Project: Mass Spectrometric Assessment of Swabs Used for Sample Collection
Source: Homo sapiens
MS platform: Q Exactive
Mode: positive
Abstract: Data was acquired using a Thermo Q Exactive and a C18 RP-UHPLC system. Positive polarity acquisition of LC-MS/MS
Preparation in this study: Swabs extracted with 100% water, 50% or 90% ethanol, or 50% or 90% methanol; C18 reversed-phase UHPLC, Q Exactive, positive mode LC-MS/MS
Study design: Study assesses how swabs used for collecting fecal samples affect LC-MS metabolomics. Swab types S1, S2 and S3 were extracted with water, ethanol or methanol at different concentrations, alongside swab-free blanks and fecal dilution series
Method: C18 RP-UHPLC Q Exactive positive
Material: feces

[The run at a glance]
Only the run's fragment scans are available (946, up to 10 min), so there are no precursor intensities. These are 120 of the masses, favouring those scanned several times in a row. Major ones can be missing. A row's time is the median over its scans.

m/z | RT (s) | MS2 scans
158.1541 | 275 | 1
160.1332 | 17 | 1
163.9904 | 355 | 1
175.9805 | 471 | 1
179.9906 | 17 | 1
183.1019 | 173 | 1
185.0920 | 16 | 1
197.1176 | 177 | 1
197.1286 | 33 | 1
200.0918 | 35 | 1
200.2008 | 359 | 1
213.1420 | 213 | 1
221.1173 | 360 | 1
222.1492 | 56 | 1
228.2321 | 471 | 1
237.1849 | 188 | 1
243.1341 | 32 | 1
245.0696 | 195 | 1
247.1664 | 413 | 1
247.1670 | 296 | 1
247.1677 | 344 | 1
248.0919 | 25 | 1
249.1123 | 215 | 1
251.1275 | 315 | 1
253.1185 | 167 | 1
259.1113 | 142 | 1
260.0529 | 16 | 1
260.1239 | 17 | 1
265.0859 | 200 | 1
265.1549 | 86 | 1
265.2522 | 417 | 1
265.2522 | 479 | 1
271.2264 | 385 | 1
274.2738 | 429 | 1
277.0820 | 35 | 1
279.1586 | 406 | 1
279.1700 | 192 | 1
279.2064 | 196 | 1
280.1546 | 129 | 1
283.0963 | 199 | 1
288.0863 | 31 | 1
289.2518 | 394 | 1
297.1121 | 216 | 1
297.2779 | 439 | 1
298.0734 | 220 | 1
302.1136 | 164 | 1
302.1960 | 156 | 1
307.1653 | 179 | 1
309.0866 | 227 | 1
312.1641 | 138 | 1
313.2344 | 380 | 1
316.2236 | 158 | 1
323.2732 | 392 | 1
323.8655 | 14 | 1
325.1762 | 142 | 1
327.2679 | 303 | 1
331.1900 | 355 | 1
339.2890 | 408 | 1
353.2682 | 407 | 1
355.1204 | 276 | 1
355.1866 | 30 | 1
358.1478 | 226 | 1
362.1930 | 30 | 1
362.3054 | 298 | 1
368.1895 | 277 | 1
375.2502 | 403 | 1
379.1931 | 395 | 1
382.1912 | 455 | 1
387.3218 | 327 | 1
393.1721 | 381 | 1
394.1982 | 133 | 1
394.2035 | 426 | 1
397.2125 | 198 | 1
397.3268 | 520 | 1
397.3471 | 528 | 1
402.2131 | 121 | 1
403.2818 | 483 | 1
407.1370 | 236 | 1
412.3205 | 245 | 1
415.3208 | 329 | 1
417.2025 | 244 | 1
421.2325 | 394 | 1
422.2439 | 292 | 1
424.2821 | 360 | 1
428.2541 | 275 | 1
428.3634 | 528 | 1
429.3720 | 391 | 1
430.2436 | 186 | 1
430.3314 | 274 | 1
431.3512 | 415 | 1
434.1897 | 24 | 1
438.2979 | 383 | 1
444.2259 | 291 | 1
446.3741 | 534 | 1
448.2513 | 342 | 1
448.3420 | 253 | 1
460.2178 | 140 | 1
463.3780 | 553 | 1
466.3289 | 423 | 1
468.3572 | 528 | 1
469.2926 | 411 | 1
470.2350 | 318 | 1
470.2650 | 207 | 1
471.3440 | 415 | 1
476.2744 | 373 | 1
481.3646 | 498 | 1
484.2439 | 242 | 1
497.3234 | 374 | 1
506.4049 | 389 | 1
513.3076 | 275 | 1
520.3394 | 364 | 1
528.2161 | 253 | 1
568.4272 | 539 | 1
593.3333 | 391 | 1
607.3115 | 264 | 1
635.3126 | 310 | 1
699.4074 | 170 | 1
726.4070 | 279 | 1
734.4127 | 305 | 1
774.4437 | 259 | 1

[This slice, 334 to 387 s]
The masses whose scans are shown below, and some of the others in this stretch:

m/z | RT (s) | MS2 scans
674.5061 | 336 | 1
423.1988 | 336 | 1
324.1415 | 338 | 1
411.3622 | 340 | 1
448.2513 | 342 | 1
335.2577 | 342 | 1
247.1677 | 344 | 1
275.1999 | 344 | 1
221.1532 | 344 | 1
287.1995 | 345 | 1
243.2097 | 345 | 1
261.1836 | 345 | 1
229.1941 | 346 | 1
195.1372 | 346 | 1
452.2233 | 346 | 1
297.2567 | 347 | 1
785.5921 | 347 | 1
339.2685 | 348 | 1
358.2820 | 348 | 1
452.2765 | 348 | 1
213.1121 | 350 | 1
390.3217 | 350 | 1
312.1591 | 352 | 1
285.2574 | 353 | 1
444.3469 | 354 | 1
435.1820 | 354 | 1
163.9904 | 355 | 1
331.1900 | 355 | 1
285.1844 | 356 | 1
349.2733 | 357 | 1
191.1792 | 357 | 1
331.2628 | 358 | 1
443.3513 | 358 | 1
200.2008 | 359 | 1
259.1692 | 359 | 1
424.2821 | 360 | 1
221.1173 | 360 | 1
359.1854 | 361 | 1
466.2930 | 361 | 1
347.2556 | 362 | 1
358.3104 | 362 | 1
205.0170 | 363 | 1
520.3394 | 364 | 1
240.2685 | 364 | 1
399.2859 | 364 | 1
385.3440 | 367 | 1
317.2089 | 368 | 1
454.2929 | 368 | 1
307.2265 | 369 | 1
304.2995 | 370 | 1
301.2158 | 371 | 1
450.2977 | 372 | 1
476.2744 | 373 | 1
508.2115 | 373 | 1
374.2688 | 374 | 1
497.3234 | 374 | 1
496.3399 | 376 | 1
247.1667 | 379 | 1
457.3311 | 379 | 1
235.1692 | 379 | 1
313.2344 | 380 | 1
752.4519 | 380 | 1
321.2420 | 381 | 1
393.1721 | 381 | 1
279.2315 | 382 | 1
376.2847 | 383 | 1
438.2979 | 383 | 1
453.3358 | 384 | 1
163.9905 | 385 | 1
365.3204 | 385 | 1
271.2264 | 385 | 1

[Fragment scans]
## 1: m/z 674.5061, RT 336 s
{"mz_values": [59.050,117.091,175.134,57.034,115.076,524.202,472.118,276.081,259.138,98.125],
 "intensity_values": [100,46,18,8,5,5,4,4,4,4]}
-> PPG (11), CC(O)COC(C)COC(C)COC(C)COC(C)COC(C)COC(C)COC(C)COC(C)COC(C)COC(C)CO; C33H68O12, [M+NH4]+. No standard was run. Likely class: Organooxygen compounds.
Peaks:
175.134 C9H19O3+
117.091 C6H13O2+
115.076 C6H11O2+
59.050 C3H7O+
57.034 C3H5O+
Ranked candidates for C33H68O12 [M+NH4]+:
0.93 PPG (11), CC(O)COC(C)COC(C)COC(C)COC(C)COC(C)COC(C)COC(C)COC(C)COC(C)COC(C)CO
0.07 other

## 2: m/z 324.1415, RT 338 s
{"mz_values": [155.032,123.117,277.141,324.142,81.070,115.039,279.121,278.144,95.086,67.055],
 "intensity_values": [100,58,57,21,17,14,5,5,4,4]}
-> C14H23NNaO6+; most likely C14H23NO6 as [M+Na]+. No structure assigned. Likely class: Fatty Acyls.
Peaks:
324.142 C14H23NNaO6+ precursor
279.121 C13H20NaO5+ (loss of CH3NO)
155.032 C5H8NaO4+ (loss of C9H15NO2)
123.117 C9H15+
115.039 C5H7O3+
81.070 C6H9+

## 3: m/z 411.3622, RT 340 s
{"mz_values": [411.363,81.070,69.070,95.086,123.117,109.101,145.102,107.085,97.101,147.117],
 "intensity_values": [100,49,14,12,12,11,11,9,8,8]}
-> Composition C29H47O+; not identified further. Likely class: Steroids and steroid derivatives.
Peaks:
411.363 C29H47O+ precursor
147.117 C11H15+
145.102 C11H13+
123.117 C9H15+
109.101 C8H13+
107.085 C8H11+
97.101 C7H13+
95.086 C7H11+
81.070 C6H9+
69.070 C5H9+
Ranked candidates for C29H46O [M+H]+:
0.07 Stigmasta-3,5-dien-7-one, CCC(CCC(C)C1CCC2C3C(=O)C=C4C=CCCC4(C)C3CCC12C)C(C)C
0.04 CCC(CCC(C)C1CCC2C3CC(=O)C4=CC=CCC4(C)C3CCC12C)C(C)C
0.03 Stigmasta-4,6-dien-3-one, CCC(CCC(C)C1CCC2C3C=CC4=CC(=O)CCC4(C)C3CCC12C)C(C)C
0.86 other

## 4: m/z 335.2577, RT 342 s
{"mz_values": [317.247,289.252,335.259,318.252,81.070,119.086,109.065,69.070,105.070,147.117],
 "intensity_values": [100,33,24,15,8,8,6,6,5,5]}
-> Composition C21H35O3+; not identified further.
Peaks:
335.259 C21H35O3+ precursor
317.247 C21H33O2+ (loss of H2O)
289.252 C20H33O+ (loss of CH2O2)
147.117 C11H15+ (loss of C10H20O3)
119.086 C9H11+
109.065 C7H9O+
105.070 C8H9+
81.070 C6H9+
69.070 C5H9+

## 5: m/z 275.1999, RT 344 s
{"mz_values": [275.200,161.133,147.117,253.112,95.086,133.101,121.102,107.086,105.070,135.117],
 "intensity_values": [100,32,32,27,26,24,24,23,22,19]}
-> Composition C18H27O2+; not identified further.
Peaks:
275.200 C18H27O2+ precursor
161.133 C12H17+ (loss of C6H10O2)
147.117 C11H15+ (loss of C7H12O2)
135.117 C10H15+ (loss of C8H12O2)
133.101 C10H13+ (loss of C8H14O2)
121.102 C9H13+ (loss of C9H14O2)
107.086 C8H11+ (loss of C10H16O2)
105.070 C8H9+ (loss of C10H18O2)
95.086 C7H11+ (loss of C11H16O2)

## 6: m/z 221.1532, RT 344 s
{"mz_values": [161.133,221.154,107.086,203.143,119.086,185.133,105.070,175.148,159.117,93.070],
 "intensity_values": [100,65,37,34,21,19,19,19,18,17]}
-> Composition C14H21O2+; not identified further.
Peaks:
221.154 C14H21O2+ precursor
203.143 C14H19O+ (loss of H2O)
185.133 C14H17+ (loss of 2 H2O)
175.148 C13H19+ (loss of CH2O2)
161.133 C12H17+ (loss of C2H4O2)
159.117 C12H15+ (loss of C2H6O2)
119.086 C9H11+ (loss of C5H10O2)
107.086 C8H11+ (loss of C6H10O2)
105.070 C8H9+ (loss of C6H12O2)
93.070 C7H9+ (loss of C7H12O2)

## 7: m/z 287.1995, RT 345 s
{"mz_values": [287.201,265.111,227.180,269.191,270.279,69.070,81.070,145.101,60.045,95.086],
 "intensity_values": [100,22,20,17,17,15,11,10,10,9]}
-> Best ion formula, uncertain: C19H27O2+.
Peaks:
287.201 C19H27O2+ precursor
269.191 C19H25O+ (loss of H2O)
227.180 C17H23+ (loss of C2H4O2)
145.101 C11H13+ (loss of C8H14O2)
95.086 C7H11+ (loss of C12H16O2)
81.070 C6H9+
69.070 C5H9+
Ranked candidates for C19H26O2 [M+H]+:
0.05 CC12C=CC(O)CC1=CCC1C2CCC2(C)C(O)=CCC12
0.04 CC12CCC3C(CCC4CC=CC(=O)C43C)C1CCC2=O
0.03 CC12CCC3C(CC(=O)C4CC=CCC43C)C1CCC2=O
0.88 other

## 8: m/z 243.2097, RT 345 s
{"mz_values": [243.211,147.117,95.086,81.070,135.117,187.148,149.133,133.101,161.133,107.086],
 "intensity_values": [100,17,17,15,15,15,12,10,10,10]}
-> Composition C18H27+; not identified further.
Peaks:
243.211 C18H27+ precursor
187.148 C14H19+ (loss of C4H8)
161.133 C12H17+ (loss of C6H10)
149.133 C11H17+ (loss of C7H10)
147.117 C11H15+ (loss of C7H12)
135.117 C10H15+ (loss of C8H12)
133.101 C10H13+ (loss of C8H14)
107.086 C8H11+ (loss of C10H16)
95.086 C7H11+ (loss of C11H16)
81.070 C6H9+ (loss of C12H18)

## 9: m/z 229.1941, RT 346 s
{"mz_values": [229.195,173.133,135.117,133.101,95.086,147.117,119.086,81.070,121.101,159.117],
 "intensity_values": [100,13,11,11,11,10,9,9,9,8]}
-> Composition C17H25+; not identified further.
Peaks:
229.195 C17H25+ precursor
173.133 C13H17+ (loss of C4H8)
159.117 C12H15+ (loss of C5H10)
147.117 C11H15+ (loss of C6H10)
135.117 C10H15+ (loss of C7H10)
133.101 C10H13+ (loss of C7H12)
121.101 C9H13+ (loss of C8H12)
119.086 C9H11+ (loss of C8H14)
95.086 C7H11+ (loss of C10H14)
81.070 C6H9+ (loss of C11H16)

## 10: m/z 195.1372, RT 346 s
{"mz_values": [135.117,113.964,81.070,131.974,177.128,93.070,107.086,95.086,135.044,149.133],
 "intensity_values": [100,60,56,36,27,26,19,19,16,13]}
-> C12H19O2+; most likely C12H18O2 as [M+H]+. No structure assigned. Likely class: Lactones.
Peaks:
177.128 C12H17O+ (loss of H2O)
149.133 C11H17+ (loss of CH2O2)
135.117 C10H15+ (loss of C2H4O2)
107.086 C8H11+ (loss of C4H8O2)
95.086 C7H11+ (loss of C5H8O2)
93.070 C7H9+ (loss of C5H10O2)
81.070 C6H9+ (loss of C6H10O2)

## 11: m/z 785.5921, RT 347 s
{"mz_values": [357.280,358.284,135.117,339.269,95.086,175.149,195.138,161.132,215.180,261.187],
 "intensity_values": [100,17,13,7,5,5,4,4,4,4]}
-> Composition C48H81O8+; not identified further. Likely class: Steroids and steroid derivatives.
Peaks:
357.280 C24H37O2+
339.269 C24H35O+
215.180 C16H23+
195.138 C12H19O2+
175.149 C13H19+
161.132 C12H17+
135.117 C10H15+
95.086 C7H11+

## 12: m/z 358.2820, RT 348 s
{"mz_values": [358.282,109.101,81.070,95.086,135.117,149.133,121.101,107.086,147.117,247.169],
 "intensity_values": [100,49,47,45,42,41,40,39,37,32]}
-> By mass alone: 149.133 C11H17+, 147.117 C11H15+, 135.117 C10H15+, 121.101 C9H13+, 109.101 C8H13+, 107.086 C8H11+, 95.086 C7H11+, 81.070 C6H9+.

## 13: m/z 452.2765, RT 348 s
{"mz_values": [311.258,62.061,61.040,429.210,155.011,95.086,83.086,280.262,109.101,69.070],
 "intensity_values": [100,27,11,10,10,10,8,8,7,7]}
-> Fragments are those of a lysophosphatidylethanolamine. Mass fits LPE 16:1, C21H42NO7P, as [M+H]+.
Peaks:
311.258 C19H35O3+ (loss of C2H8NO4P)
280.262 C18H34NO+ (loss of C3H9O6P)
155.011 C3H8O5P+
109.101 C8H13+
95.086 C7H11+
83.086 C6H11+
69.070 C5H9+
62.061 C2H8NO+

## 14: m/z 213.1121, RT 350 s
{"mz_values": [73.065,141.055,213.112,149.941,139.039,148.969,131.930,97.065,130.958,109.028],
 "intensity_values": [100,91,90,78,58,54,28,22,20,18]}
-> Composition C11H17O4+; not identified further.
Peaks:
213.112 C11H17O4+ precursor
141.055 C7H9O3+ (loss of C4H8O)
139.039 C7H7O3+ (loss of C4H10O)
109.028 C6H5O2+ (loss of C5H12O2)
97.065 C6H9O+ (loss of C5H8O3)
73.065 C4H9O+ (loss of C7H8O3)

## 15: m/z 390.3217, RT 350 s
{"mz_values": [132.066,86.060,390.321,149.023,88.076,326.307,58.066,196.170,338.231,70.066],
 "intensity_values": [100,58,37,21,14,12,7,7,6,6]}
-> Composition C21H44NO5+; not identified further.
Peaks:
390.321 C21H44NO5+ precursor
326.307 C20H40NO2+ (loss of CH2O2 + H2O)
196.170 C12H22NO+
132.066 C5H10NO3+
88.076 C4H10NO+
86.060 C4H8NO+
70.066 C4H8N+
58.066 C3H8N+

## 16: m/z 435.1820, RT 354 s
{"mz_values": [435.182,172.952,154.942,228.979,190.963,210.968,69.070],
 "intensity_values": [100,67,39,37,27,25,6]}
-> By mass alone: 69.070 C5H9+. Formula candidates: C21H32NaO6S+ 0.09.

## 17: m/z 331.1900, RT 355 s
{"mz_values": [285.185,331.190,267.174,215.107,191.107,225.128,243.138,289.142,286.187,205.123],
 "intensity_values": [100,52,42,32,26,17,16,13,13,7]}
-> carnosol, C20H26O4, [M+H]+, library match (level 2). SMILES C123CCCC(C)(C)C1CC(OC2=O)c1cc(C(C)C)c(O)c(O)c13.
Peaks:
331.190 C20H27O4+ precursor
289.142 C17H21O4+ (loss of C3H6)
285.185 C19H25O2+ (loss of CH2O2)
267.174 C19H23O+ (loss of CH2O2 + H2O)
243.138 C16H19O2+ (loss of C4H8O2)
225.128 C16H17O+ (loss of C4H10O3)
215.107 C14H15O2+ (loss of C6H12O2)
205.123 C13H17O2+ (loss of C7H10O2)
191.107 C12H15O2+ (loss of C8H12O2)

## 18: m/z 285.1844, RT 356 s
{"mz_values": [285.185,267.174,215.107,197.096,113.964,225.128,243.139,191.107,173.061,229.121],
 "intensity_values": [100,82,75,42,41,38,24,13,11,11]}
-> Composition C19H25O2+; not identified further. Possibly formed in the source.
Peaks:
285.185 C19H25O2+ precursor
267.174 C19H23O+ (loss of H2O)
243.139 C16H19O2+ (loss of C3H6)
229.121 C15H17O2+ (loss of C4H8)
225.128 C16H17O+ (loss of C3H8O)
215.107 C14H15O2+ (loss of C5H10)
197.096 C14H13O+ (loss of C5H12O)
191.107 C12H15O2+ (loss of C7H10)
173.061 C11H9O2+ (loss of C8H16)

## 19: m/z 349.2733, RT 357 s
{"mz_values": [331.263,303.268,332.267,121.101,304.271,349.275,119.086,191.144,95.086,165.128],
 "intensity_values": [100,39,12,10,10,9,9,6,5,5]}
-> Composition C22H37O3+; not identified further.
Peaks:
349.275 C22H37O3+ precursor
331.263 C22H35O2+ (loss of H2O)
303.268 C21H35O+ (loss of CH2O2)
191.144 C13H19O+ (loss of C9H18O2)
165.128 C11H17O+ (loss of C11H20O2)
121.101 C9H13+
119.086 C9H11+
95.086 C7H11+

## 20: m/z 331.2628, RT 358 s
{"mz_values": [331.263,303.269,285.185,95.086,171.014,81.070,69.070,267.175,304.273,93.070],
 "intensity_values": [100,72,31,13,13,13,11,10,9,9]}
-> Composition C22H35O2+; not identified further.
Peaks:
331.263 C22H35O2+ precursor
303.269 C21H35O+ (loss of CO)
95.086 C7H11+
93.070 C7H9+
81.070 C6H9+
69.070 C5H9+

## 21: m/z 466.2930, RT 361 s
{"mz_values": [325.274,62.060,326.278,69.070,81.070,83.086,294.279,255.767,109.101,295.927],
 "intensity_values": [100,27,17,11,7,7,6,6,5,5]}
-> [M+H]+ of LPE 17:1, C22H44NO7P (rule-based lipid annotation).
Peaks:
325.274 C20H37O3+ (loss of C2H8NO4P)
294.279 C19H36NO+ (loss of C3H9O6P)
109.101 C8H13+
83.086 C6H11+
81.070 C6H9+
69.070 C5H9+
62.060 C2H8NO+

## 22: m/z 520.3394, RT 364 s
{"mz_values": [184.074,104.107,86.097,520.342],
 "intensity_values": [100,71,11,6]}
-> Tentatively the lipid LPC 18:2 (C26H50NO7P, [M+H]+).
Peaks:
520.342 C26H51NO7P+ precursor
184.074 C5H15NO4P+
104.107 C5H14NO+
86.097 C5H12N+

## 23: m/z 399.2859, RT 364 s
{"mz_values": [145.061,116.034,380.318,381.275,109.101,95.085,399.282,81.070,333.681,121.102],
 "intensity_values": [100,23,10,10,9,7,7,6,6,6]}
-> Composition C21H39N2O5+; not identified further. Likely class: Carboxylic acids and derivatives.
Peaks:
399.282 C21H39N2O5+ precursor
381.275 C21H37N2O4+ (loss of H2O)
145.061 C5H9N2O3+
121.102 C9H13+
116.034 C4H6NO3+
109.101 C8H13+
95.085 C7H11+
81.070 C6H9+

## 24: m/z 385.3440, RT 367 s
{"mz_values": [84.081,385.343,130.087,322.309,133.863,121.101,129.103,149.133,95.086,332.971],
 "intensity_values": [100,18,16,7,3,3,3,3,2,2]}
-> C22H45N2O3+; most likely C22H44N2O3 as [M+H]+. No structure assigned.
Peaks:
385.343 C22H45N2O3+ precursor
130.087 C6H12NO2+
84.081 C5H10N+
Ranked candidates for C22H44N2O3 [M+H]+:
0.18 2-amino-6-(hexadecanoylamino)hexanoic acid, CCCCCCCCCCCCCCCC(=O)NCCCCC(N)C(=O)O
0.12 Lys-C16:0, CCCCCCCCCCCCCCCC(=O)NC(CCCCN)C(=O)O
0.70 other

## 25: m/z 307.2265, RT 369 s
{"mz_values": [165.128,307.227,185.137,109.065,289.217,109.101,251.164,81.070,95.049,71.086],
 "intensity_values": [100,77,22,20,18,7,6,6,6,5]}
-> Composition C19H31O3+; not identified further.
Peaks:
307.227 C19H31O3+ precursor
289.217 C19H29O2+ (loss of H2O)
251.164 C15H23O3+ (loss of C4H8)
165.128 C11H17O+ (loss of C8H14O2)
109.101 C8H13+ (loss of C11H18O3)
109.065 C7H9O+ (loss of C12H22O2)
95.049 C6H7O+
81.070 C6H9+
71.086 C5H11+

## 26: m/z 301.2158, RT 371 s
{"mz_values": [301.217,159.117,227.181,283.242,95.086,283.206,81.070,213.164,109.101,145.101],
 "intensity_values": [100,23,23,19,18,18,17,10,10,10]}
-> Composition C20H29O2+; not identified further.
Peaks:
301.217 C20H29O2+ precursor
283.206 C20H27O+ (loss of H2O)
227.181 C17H23+ (loss of C3H6O2)
213.164 C16H21+ (loss of C4H8O2)
159.117 C12H15+ (loss of C8H14O2)
145.101 C11H13+ (loss of C9H16O2)
109.101 C8H13+ (loss of C12H16O2)
95.086 C7H11+
81.070 C6H9+

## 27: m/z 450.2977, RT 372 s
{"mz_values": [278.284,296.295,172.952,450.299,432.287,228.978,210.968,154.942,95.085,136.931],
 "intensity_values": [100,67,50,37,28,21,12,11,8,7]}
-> Composition C22H45NO6P+; not identified further.
Peaks:
450.299 C22H45NO6P+ precursor
432.287 C22H43NO5P+ (loss of H2O)
296.295 C19H38NO+ (loss of C3H7O5P)
278.284 C19H36N+ (loss of C3H9O6P)
95.085 C7H11+

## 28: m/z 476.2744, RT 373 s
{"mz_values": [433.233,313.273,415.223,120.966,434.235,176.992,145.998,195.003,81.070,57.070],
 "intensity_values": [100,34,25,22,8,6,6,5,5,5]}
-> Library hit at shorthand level: LPE 16:0 | C21H44NO7P | [M+Na]+. Class: lysophosphatidylethanolamine.
Peaks:
433.233 C19H39NaO7P+ (loss of C2H5N)
415.223 C19H37NaO6P+ (loss of C2H7NO)
313.273 C19H37O3+ (loss of C2H7NNaO4P)
195.003 C3H9NaO6P+
176.992 C3H7NaO5P+
145.998 C2H6NNaO3P+

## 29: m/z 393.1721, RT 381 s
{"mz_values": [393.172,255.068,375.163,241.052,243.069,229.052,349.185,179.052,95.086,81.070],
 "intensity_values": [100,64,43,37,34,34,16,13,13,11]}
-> Composition C22H22FN4O2+; not identified further.
Peaks:
393.172 C22H22FN4O2+ precursor
375.163 C22H20FN4O+ (loss of H2O)
349.185 C21H22FN4+ (loss of CO2)
255.068 C13H8FN4O+ (loss of C9H14O)
243.069 C12H8FN4O+ (loss of C10H14O)
241.052 C12H6FN4O+ (loss of C10H16O)
95.086 C7H11+
81.070 C6H9+

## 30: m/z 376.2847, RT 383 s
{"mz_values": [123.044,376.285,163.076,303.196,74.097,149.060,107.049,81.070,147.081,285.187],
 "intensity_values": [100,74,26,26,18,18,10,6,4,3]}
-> C23H38NO3+; most likely C23H37NO3 as [M+H]+. No structure assigned. Likely class: Phenols.
Peaks:
376.285 C23H38NO3+ precursor
303.196 C19H27O3+ (loss of C4H11N)
163.076 C10H11O2+
149.060 C9H9O2+
123.044 C7H7O2+
107.049 C7H7O+
81.070 C6H9+
74.097 C4H12N+
Ranked candidates for C23H37NO3 [M+H]+:
0.14 CC(C)CNC(=O)C=CCCCCCCCCCCc1ccc(O)c(O)c1 (in silico)
0.86 other

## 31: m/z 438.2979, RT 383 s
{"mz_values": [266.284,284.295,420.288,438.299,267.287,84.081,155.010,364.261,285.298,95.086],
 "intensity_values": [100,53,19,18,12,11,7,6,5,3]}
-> Lipid LPE O-16:1 (C21H44NO6P, [M+H]+), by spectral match. (ether lysophosphatidylethanolamine).
Peaks:
438.299 C21H45NO6P+ precursor
420.288 C21H43NO5P+ (loss of H2O)
364.261 C18H39NO4P+ (loss of C3H6O2)
284.295 C18H38NO+ (loss of C3H7O5P)
266.284 C18H36N+ (loss of C3H9O6P)
155.010 C3H8O5P+
95.086 C7H11+
84.081 C5H10N+

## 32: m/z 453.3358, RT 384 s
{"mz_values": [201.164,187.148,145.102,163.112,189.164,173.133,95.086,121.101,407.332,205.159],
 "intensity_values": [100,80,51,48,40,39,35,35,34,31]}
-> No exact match. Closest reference: a known compound, CC(=CCCC(C)C1CCC2(C)C3=CCC4C(C)(C)C(=O)CCC4(C)C3CCC12C)C(=O)O ([M+H-H2O]+ 437.3414), shifted by +15.9949 (+O). Ion formula C30H45O3+. Suggests an extra oxygen (hydroxylated or oxidized form). The formula is firmer than the structure.
Peaks:
205.159 C14H21O+
201.164 C15H21+
189.164 C14H21+
187.148 C14H19+
173.133 C13H17+
163.112 C11H15O+
145.102 C11H13+
121.101 C9H13+
95.086 C7H11+

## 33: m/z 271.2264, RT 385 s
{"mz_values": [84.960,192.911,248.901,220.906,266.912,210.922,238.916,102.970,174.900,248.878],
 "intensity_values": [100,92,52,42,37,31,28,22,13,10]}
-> Likely inorganic or metal-containing ion.

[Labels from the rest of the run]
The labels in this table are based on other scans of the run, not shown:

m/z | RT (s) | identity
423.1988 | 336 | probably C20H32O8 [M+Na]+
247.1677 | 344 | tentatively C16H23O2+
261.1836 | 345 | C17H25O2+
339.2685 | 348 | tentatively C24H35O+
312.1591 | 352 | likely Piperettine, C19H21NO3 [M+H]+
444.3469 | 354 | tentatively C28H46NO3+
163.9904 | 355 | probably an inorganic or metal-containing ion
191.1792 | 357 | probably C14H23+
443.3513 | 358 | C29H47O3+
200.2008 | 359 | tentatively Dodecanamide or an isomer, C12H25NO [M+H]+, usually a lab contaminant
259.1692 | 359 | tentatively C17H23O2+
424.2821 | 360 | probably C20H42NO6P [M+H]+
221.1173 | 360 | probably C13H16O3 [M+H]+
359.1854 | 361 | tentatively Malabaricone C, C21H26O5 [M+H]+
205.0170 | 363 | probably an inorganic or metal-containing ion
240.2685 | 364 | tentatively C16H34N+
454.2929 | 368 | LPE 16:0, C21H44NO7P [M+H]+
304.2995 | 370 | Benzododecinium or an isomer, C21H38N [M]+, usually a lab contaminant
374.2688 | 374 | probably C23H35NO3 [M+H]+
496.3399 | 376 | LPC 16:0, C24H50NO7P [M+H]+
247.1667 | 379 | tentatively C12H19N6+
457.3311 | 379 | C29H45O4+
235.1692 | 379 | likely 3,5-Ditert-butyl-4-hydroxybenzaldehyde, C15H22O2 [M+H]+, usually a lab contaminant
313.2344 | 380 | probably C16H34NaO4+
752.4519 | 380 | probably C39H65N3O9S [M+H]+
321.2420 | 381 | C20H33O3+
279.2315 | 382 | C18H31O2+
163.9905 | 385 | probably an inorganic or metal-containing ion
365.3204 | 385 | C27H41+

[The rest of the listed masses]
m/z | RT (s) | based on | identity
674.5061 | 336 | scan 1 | PPG (11), C33H68O12 [M+NH4]+, usually a lab contaminant
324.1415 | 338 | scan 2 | probably C14H23NO6 [M+Na]+
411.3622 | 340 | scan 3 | C29H47O+
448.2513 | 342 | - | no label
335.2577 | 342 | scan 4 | C21H35O3+
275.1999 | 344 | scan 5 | C18H27O2+
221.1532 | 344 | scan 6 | C14H21O2+
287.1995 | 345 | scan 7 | tentatively C19H27O2+
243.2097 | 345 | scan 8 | C18H27+
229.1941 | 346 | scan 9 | C17H25+
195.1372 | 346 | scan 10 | probably C12H18O2 [M+H]+
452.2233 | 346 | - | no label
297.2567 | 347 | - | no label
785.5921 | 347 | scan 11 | C48H81O8+
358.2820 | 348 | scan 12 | no label
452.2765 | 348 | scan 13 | LPE 16:1, C21H42NO7P [M+H]+
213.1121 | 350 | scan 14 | C11H17O4+
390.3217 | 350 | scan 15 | C21H44NO5+
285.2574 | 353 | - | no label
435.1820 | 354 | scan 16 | no label
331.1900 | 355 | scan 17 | putatively carnosol, C20H26O4 [M+H]+
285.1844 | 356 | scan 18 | C19H25O2+
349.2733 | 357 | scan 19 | C22H37O3+
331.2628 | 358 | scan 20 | C22H35O2+
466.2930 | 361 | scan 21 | LPE 17:1, C22H44NO7P [M+H]+
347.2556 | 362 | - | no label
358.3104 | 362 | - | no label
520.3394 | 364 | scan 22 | tentatively LPC 18:2, C26H50NO7P [M+H]+
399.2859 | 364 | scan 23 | C21H39N2O5+
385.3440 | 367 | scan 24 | probably C22H44N2O3 [M+H]+
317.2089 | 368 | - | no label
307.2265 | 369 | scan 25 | C19H31O3+
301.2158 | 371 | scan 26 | C20H29O2+
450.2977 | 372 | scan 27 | C22H45NO6P+
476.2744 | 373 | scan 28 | putatively LPE 16:0, C21H44NO7P [M+Na]+
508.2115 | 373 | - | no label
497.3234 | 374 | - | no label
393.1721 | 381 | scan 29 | C22H22FN4O2+
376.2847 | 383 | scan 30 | probably C23H37NO3 [M+H]+
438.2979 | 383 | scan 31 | putatively LPE O-16:1, C21H44NO6P [M+H]+
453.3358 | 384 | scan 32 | C30H45O3+
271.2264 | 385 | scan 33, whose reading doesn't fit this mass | no label